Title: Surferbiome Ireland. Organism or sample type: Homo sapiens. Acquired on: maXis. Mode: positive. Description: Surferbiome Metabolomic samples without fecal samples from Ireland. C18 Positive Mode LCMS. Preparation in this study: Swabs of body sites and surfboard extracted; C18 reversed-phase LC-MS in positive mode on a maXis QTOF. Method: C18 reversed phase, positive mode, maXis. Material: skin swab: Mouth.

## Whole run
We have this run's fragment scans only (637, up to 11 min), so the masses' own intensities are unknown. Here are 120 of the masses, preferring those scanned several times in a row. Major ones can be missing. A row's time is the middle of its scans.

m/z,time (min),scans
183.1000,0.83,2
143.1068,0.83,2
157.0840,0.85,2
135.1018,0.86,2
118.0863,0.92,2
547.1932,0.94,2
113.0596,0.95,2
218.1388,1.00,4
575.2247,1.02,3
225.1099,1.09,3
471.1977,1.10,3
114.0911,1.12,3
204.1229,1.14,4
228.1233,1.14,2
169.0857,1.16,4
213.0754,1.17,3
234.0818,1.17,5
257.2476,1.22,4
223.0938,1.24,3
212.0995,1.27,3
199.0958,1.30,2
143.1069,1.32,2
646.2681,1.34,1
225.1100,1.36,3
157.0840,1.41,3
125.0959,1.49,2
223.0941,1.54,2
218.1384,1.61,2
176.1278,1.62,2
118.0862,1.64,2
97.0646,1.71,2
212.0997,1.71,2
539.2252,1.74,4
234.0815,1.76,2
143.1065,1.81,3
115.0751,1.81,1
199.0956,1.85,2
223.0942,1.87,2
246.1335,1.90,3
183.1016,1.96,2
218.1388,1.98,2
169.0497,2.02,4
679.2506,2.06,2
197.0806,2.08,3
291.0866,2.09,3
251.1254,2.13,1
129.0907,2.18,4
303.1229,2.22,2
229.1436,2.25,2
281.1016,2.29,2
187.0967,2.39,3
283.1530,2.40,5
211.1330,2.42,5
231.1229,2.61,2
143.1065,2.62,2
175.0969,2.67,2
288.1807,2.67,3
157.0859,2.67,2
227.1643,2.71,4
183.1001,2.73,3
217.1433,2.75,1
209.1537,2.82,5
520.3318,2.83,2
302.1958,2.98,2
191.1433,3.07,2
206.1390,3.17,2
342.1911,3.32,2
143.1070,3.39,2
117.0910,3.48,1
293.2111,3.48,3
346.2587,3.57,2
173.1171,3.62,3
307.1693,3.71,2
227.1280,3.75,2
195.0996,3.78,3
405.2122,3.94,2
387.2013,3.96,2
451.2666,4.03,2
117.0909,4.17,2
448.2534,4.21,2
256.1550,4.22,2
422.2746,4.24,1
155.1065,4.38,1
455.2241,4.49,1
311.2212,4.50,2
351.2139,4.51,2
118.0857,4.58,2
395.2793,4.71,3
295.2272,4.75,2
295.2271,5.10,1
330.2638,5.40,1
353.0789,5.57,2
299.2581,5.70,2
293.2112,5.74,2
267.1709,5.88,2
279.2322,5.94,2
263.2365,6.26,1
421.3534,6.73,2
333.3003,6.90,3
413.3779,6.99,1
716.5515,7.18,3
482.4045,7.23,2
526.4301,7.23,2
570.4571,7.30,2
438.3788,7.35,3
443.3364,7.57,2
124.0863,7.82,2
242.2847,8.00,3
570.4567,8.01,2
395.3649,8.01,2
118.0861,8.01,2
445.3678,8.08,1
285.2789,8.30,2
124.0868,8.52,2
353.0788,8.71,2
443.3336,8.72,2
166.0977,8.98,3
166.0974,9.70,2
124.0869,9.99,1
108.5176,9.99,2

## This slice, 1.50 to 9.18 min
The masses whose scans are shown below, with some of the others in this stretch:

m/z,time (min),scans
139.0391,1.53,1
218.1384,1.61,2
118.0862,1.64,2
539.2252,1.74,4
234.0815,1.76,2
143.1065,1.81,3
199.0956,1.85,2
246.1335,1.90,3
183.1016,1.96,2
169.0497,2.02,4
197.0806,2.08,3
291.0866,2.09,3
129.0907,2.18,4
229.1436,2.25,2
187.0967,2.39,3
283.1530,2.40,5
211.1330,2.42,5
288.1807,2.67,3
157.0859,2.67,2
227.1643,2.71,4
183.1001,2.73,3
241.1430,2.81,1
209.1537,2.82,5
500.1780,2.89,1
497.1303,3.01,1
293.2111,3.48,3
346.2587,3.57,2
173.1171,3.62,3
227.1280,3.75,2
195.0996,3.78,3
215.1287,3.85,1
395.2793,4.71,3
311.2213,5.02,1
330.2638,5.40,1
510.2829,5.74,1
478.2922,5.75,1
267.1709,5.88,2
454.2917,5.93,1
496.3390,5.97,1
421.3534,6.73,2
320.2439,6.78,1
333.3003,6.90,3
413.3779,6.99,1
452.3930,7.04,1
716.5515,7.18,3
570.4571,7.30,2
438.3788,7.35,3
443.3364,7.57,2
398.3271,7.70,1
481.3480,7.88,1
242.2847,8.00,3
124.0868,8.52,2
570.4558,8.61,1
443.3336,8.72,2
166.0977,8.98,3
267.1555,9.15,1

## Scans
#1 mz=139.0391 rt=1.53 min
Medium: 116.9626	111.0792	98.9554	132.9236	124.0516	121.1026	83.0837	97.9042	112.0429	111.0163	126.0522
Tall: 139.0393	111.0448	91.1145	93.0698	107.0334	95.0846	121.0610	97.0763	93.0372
Ion C7H7O3+, likely [M+H]+ of C7H6O3; structure open. Some main peaks are unassigned, so the spectrum may be mixed.

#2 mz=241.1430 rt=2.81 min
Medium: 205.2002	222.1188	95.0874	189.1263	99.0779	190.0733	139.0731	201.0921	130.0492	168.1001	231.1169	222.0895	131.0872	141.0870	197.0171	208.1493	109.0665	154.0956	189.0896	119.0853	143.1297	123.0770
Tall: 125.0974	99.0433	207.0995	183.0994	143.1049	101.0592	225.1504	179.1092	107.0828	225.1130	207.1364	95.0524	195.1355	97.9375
Ion formula probably C13H21O4+. This scan alone may not settle the call.

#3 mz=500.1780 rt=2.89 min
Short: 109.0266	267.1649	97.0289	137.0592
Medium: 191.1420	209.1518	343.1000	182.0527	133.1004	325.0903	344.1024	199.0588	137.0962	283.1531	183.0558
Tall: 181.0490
Ion C22H30NO12+, likely [M+NH4]+ of C22H26O12; structure open. (p = 0.91).
Chance of each structure for C22H26O12 [M+NH4]+: 4-Hydroxy-2-methoxyphenol 1-O-(6-O-syringoyl)glucoside, COc1cc(O)ccc1OC1OC(COC(=O)c2cc(OC)c(O)c(OC)c2)C(O)C(O)C1O: 23%; COc1cc(OC2OC(COC(=O)c3cc(OC)c(O)c(OC)c3)C(O)C(O)C2O)ccc1O: 12%; something else: 65%
Peak assignments: m/z 97.0289 C5H5O2+; m/z 133.1004 C10H13+; m/z 137.0592 C8H9O2+; m/z 137.0962 C9H13O+; m/z 181.0490 C9H9O4+; m/z 191.1420 C13H19O+; m/z 199.0588 C9H11O5+; m/z 283.1531 C15H23O5+; m/z 325.0903 C15H17O8+

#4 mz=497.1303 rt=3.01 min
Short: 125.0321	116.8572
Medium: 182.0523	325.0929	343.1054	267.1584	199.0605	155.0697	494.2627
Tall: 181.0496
Ion C22H25O13+, likely [M+H]+ of C22H24O13; structure open. (p = 0.92).
Chance of each structure for C22H24O13 [M+H]+: COc1cc(C(=O)OCC2OC(Oc3ccc(O)c(C(=O)O)c3)C(O)C(O)C2O)cc(OC)c1O: 24%; something else: 76%
Peak assignments: m/z 155.0697 C8H11O3+; m/z 181.0496 C9H9O4+; m/z 199.0605 C9H11O5+; m/z 325.0929 C15H17O8+

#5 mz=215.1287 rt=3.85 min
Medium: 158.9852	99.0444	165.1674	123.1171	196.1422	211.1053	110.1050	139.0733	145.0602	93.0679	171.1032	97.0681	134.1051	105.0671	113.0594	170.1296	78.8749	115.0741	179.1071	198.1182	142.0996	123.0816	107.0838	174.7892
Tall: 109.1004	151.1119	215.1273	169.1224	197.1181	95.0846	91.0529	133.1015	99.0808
Ion formula C11H19O4+; adduct and structure open. (p = 0.99).
Peak assignments: m/z 95.0846 C7H11+; m/z 99.0444 C5H7O2+; m/z 99.0808 C6H11O+; m/z 109.1004 C8H13+; m/z 113.0594 C6H9O2+; m/z 123.1171 C9H15+ (C2H4O4 lost); m/z 133.1015 C10H13+; m/z 151.1119 C10H15O+ (CH2O2 + H2O lost); m/z 169.1224 C10H17O2+ (CH2O2 lost); m/z 179.1071 C11H15O2+ (2 H2O lost); m/z 197.1181 C11H17O3+ (H2O lost); m/z 215.1273 C11H19O4+ precursor

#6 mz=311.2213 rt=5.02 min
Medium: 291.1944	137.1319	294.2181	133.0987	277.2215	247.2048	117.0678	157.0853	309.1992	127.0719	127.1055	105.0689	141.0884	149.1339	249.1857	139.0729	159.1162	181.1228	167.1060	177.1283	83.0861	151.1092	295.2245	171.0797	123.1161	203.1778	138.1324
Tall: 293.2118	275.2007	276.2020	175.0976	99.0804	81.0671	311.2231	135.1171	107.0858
Ion formula C18H31O4+; adduct and structure open. (p = 0.94).
Peak assignments: m/z 83.0861 C6H11+; m/z 99.0804 C6H11O+; m/z 105.0689 C8H9+; m/z 107.0858 C8H11+; m/z 123.1161 C9H15+; m/z 135.1171 C10H15+; m/z 137.1319 C10H17+; m/z 157.0853 C8H13O3+; m/z 159.1162 C12H15+; m/z 167.1060 C10H15O2+; m/z 171.0797 C12H11O+; m/z 175.0976 C8H15O4+; m/z 177.1283 C12H17O+; m/z 181.1228 C11H17O2+; m/z 247.2048 C17H27O+ (CH2O2 + H2O lost); m/z 249.1857 C16H25O2+ (C2H6O2 lost); m/z 275.2007 C18H27O2+ (2 H2O lost); m/z 293.2118 C18H29O3+ (H2O lost); m/z 311.2231 C18H31O4+ precursor

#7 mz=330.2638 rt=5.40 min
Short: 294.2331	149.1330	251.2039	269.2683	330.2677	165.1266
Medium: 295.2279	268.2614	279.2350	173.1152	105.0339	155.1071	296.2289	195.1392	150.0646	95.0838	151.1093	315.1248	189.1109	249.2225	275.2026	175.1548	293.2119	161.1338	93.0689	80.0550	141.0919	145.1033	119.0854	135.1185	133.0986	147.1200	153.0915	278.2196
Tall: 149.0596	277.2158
Ion formula C18H36NO4+; adduct and structure open. (p = 0.93).
Peak assignments: m/z 93.0689 C7H9+; m/z 105.0339 C7H5O+; m/z 119.0854 C9H11+; m/z 141.0919 C8H13O2+; m/z 149.0596 C9H9O2+; m/z 149.1330 C11H17+; m/z 153.0915 C9H13O2+; m/z 155.1071 C9H15O2+; m/z 165.1266 C11H17O+; m/z 189.1109 C9H17O4+; m/z 249.2225 C17H29O+; m/z 277.2158 C18H29O2+ (2 H2O + NH3 lost); m/z 295.2279 C18H31O3+ (H2O + NH3 lost); m/z 330.2677 C18H36NO4+ precursor

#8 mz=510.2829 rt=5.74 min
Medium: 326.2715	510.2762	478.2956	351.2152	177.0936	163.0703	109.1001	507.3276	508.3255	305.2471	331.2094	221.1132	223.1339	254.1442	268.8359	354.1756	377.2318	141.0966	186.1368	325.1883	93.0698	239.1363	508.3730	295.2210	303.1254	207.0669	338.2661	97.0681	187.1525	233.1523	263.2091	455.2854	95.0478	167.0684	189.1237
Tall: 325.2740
Low-mass fragments fit 93.0698 C7H9+.

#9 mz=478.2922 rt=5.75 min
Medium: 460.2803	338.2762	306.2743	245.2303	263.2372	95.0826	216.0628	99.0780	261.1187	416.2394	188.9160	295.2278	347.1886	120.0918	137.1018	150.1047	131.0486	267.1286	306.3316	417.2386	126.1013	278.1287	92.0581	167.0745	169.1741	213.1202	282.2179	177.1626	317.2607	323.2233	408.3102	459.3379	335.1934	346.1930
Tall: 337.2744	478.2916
lysophosphatidylethanolamine; LPE 18:2; C23H44NO7P; [M+H]+.
Peak assignments: m/z 131.0486 C9H7O+; m/z 216.0628 C5H15NO6P+; m/z 263.2372 C18H31O+; m/z 282.2179 C13H33NO3P+; m/z 295.2278 C18H31O3+; m/z 323.2233 C19H31O4+; m/z 337.2744 C21H37O3+; m/z 417.2386 C21H38O6P+ (C2H7NO lost); m/z 460.2803 C23H43NO6P+ (H2O lost); m/z 478.2916 C23H45NO7P+ precursor

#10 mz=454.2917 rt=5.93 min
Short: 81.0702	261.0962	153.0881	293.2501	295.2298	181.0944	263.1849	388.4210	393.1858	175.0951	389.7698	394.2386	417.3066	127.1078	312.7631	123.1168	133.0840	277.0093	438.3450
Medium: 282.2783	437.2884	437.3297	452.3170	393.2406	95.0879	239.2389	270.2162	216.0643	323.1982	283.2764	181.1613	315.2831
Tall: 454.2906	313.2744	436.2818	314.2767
Level 3: LPE 16:0 | C21H44NO7P | [M+H]+.
Peak assignments: m/z 81.0702 C6H9+; m/z 123.1168 C9H15+; m/z 282.2783 C18H36NO+; m/z 313.2744 C19H37O3+; m/z 323.1982 C15H32O5P+; m/z 393.2406 C19H38O6P+ (C2H7NO lost); m/z 436.2818 C21H43NO6P+ (H2O lost); m/z 454.2906 C21H45NO7P+ precursor

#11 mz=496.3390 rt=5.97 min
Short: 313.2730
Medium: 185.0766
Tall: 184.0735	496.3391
Ion formula C24H51NO7P+; adduct and structure open. (p = 0.99). Likely class: Glycerophospholipids.
Peak assignments: m/z 184.0735 C5H15NO4P+; m/z 313.2730 C19H37O3+; m/z 496.3391 C24H51NO7P+ precursor

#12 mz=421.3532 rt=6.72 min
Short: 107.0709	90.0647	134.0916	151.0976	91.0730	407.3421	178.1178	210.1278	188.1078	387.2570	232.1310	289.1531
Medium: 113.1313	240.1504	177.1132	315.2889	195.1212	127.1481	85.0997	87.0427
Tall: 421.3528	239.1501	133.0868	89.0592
Ion C23H49O6+, likely [M+H]+ of C23H48O6; structure open. (p = 0.92).
Chance of each structure for C23H48O6 [M+H]+: 2-[2-[2-[2-(2-tridecoxyethoxy)ethoxy]ethoxy]ethoxy]ethanol, CCCCCCCCCCCCCOCCOCCOCCOCCOCCO: 46%; CC(C)CC(C)CC(C)CC(C)COCCOCCOCCOCCOCCO: 4%; CC(C)CC(C)CCCC(C)CCOCCOCCOCCOCCOCCO: 3%; something else: 47%
Peak assignments: m/z 107.0709 C4H11O3+; m/z 127.1481 C9H19+; m/z 239.1501 C10H23O6+; m/z 315.2889 C19H39O3+; m/z 421.3528 C23H49O6+ precursor

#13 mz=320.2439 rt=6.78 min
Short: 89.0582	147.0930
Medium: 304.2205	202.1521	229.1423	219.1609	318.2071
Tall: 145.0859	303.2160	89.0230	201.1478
Ion C16H34NO5+, likely [M+NH4]+ of C16H30O5; structure open. (p = 0.95).
Peak assignments: m/z 89.0230 C3H5O3+; m/z 145.0859 C7H13O3+; m/z 201.1478 C11H21O3+; m/z 303.2160 C16H31O5+ (NH3 lost)

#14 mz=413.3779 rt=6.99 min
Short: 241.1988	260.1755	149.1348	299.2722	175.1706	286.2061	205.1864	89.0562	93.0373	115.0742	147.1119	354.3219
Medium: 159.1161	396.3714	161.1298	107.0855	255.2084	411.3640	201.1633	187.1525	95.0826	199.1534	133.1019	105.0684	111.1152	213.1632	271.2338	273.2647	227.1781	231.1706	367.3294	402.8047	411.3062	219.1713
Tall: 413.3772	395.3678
Ion formula C29H49O+; adduct and structure open. (p = 0.99).
Chance of each structure: Ikshusterol, CCC(CCC(C)C1CCC2C3C(O)C=C4CC(O)CCC4(C)C3CCC12C)C(C)C as [M+H-H2O]+: 6%; CC(C)CCCC(C)C1CCC2C3=CC=C4CCC(O)CCC4(C)C(CCC21C)C3 as [M+H]+: 5%; something else: 89%
Peak assignments: m/z 107.0855 C8H11+; m/z 133.1019 C10H13+; m/z 159.1161 C12H15+; m/z 201.1633 C15H21+; m/z 213.1632 C16H21+; m/z 227.1781 C17H23+; m/z 299.2722 C22H35+; m/z 395.3678 C29H47+ (H2O lost); m/z 413.3772 C29H49O+ precursor

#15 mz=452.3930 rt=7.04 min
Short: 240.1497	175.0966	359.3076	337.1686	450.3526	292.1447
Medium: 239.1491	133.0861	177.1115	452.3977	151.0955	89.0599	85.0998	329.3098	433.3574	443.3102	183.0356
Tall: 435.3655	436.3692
Ion C24H54NO6+, likely [M+NH4]+ of C24H50O6; structure open. (p = 0.92). Likely class: Organooxygen compounds.
Chance of each structure for C24H50O6 [M+NH4]+: CCCCCCCCCCCCCCOCCOCCOCCOCCOCCO: 52%; something else: 48%
Peak assignments: m/z 151.0955 C6H15O4+; m/z 175.0966 C8H15O4+; m/z 239.1491 C10H23O6+; m/z 435.3655 C24H51O6+ (NH3 lost); m/z 452.3977 C24H54NO6+ precursor

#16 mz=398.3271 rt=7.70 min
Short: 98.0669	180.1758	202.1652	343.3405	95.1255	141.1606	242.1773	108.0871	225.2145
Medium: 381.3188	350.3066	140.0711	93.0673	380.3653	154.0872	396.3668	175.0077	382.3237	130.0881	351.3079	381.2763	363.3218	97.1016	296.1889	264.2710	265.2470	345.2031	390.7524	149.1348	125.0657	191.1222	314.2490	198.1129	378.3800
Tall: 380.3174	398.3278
Ion formula C23H44NO4+; adduct and structure open. (p = 0.93).
Peak assignments: m/z 97.1016 C7H13+; m/z 140.0711 C7H10NO2+; m/z 154.0872 C8H12NO2+; m/z 180.1758 C12H22N+; m/z 198.1129 C10H16NO3+; m/z 314.2490 C21H32NO+; m/z 350.3066 C22H40NO2+ (CH4O2 lost); m/z 380.3174 C23H42NO3+ (H2O lost); m/z 398.3278 C23H44NO4+ precursor

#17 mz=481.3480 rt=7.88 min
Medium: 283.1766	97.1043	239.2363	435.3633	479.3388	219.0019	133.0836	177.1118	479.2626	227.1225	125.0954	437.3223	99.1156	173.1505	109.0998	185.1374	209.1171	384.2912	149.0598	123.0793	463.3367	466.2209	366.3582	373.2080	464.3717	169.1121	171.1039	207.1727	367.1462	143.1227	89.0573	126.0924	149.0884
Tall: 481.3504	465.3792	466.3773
Losses from the precursor: H2O to 463.3367. Low-mass fragments fit 126.0924 C7H12NO+.

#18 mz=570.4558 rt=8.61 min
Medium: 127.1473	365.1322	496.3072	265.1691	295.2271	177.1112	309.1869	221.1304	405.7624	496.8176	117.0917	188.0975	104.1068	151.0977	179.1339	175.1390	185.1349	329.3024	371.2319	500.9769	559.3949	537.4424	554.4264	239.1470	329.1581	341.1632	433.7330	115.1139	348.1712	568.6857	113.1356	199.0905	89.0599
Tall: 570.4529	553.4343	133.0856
Low-mass fragments fit 127.1473 C9H19+, 117.0917 C6H13O2+, 104.1068 C5H14NO+, 89.0599 C4H9O2+.

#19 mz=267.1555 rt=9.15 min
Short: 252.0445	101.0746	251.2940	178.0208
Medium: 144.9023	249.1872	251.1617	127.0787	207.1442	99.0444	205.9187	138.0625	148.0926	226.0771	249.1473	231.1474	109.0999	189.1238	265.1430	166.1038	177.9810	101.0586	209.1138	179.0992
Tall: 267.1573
Ion formula probably C13H24NaO4+. This scan alone may not settle the call.

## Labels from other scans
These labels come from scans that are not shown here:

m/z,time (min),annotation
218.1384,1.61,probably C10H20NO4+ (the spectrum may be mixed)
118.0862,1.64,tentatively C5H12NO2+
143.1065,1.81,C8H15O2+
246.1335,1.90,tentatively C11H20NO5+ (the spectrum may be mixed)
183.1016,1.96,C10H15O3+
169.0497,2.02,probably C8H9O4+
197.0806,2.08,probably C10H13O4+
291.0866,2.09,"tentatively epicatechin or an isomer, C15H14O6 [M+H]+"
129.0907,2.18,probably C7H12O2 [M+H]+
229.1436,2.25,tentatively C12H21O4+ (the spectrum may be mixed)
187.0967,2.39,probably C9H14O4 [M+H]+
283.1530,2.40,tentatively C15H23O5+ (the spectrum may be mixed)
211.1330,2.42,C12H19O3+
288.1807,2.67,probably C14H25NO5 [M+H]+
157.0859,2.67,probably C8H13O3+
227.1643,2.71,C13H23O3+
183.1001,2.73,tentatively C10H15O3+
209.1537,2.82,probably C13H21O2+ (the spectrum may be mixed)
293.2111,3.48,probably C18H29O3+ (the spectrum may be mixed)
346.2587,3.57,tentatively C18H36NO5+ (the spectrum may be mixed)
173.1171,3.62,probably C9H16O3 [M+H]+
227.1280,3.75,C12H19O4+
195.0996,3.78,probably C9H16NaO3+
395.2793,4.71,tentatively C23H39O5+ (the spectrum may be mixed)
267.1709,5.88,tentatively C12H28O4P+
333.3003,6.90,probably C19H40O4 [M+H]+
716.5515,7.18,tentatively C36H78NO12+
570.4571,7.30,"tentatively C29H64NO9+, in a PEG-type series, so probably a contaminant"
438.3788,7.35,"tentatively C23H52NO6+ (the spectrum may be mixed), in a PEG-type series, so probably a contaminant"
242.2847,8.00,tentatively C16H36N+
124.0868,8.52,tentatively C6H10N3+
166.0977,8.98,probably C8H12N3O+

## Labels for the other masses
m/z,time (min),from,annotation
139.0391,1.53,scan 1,probably C7H6O3 [M+H]+ (the spectrum may be mixed)
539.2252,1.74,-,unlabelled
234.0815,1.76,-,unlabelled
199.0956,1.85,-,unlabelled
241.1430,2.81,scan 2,tentatively C13H21O4+
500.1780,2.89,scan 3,probably C22H26O12 [M+NH4]+
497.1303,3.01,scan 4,probably C22H24O13 [M+H]+
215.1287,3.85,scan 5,C11H19O4+
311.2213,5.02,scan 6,C18H31O4+
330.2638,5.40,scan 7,C18H36NO4+
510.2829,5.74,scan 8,unlabelled
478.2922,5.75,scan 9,"LPE 18:2, C23H44NO7P [M+H]+"
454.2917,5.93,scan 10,"LPE 16:0, C21H44NO7P [M+H]+"
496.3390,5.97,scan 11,C24H51NO7P+
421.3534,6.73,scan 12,probably C23H48O6 [M+H]+
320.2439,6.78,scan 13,probably C16H30O5 [M+NH4]+
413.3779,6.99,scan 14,C29H49O+
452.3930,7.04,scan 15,probably C24H50O6 [M+NH4]+
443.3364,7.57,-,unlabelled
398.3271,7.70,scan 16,C23H44NO4+
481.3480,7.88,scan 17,unlabelled
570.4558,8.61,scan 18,unlabelled
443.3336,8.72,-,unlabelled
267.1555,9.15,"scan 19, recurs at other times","tentatively C13H24NaO4+ (perhaps background, or a peak's tail)"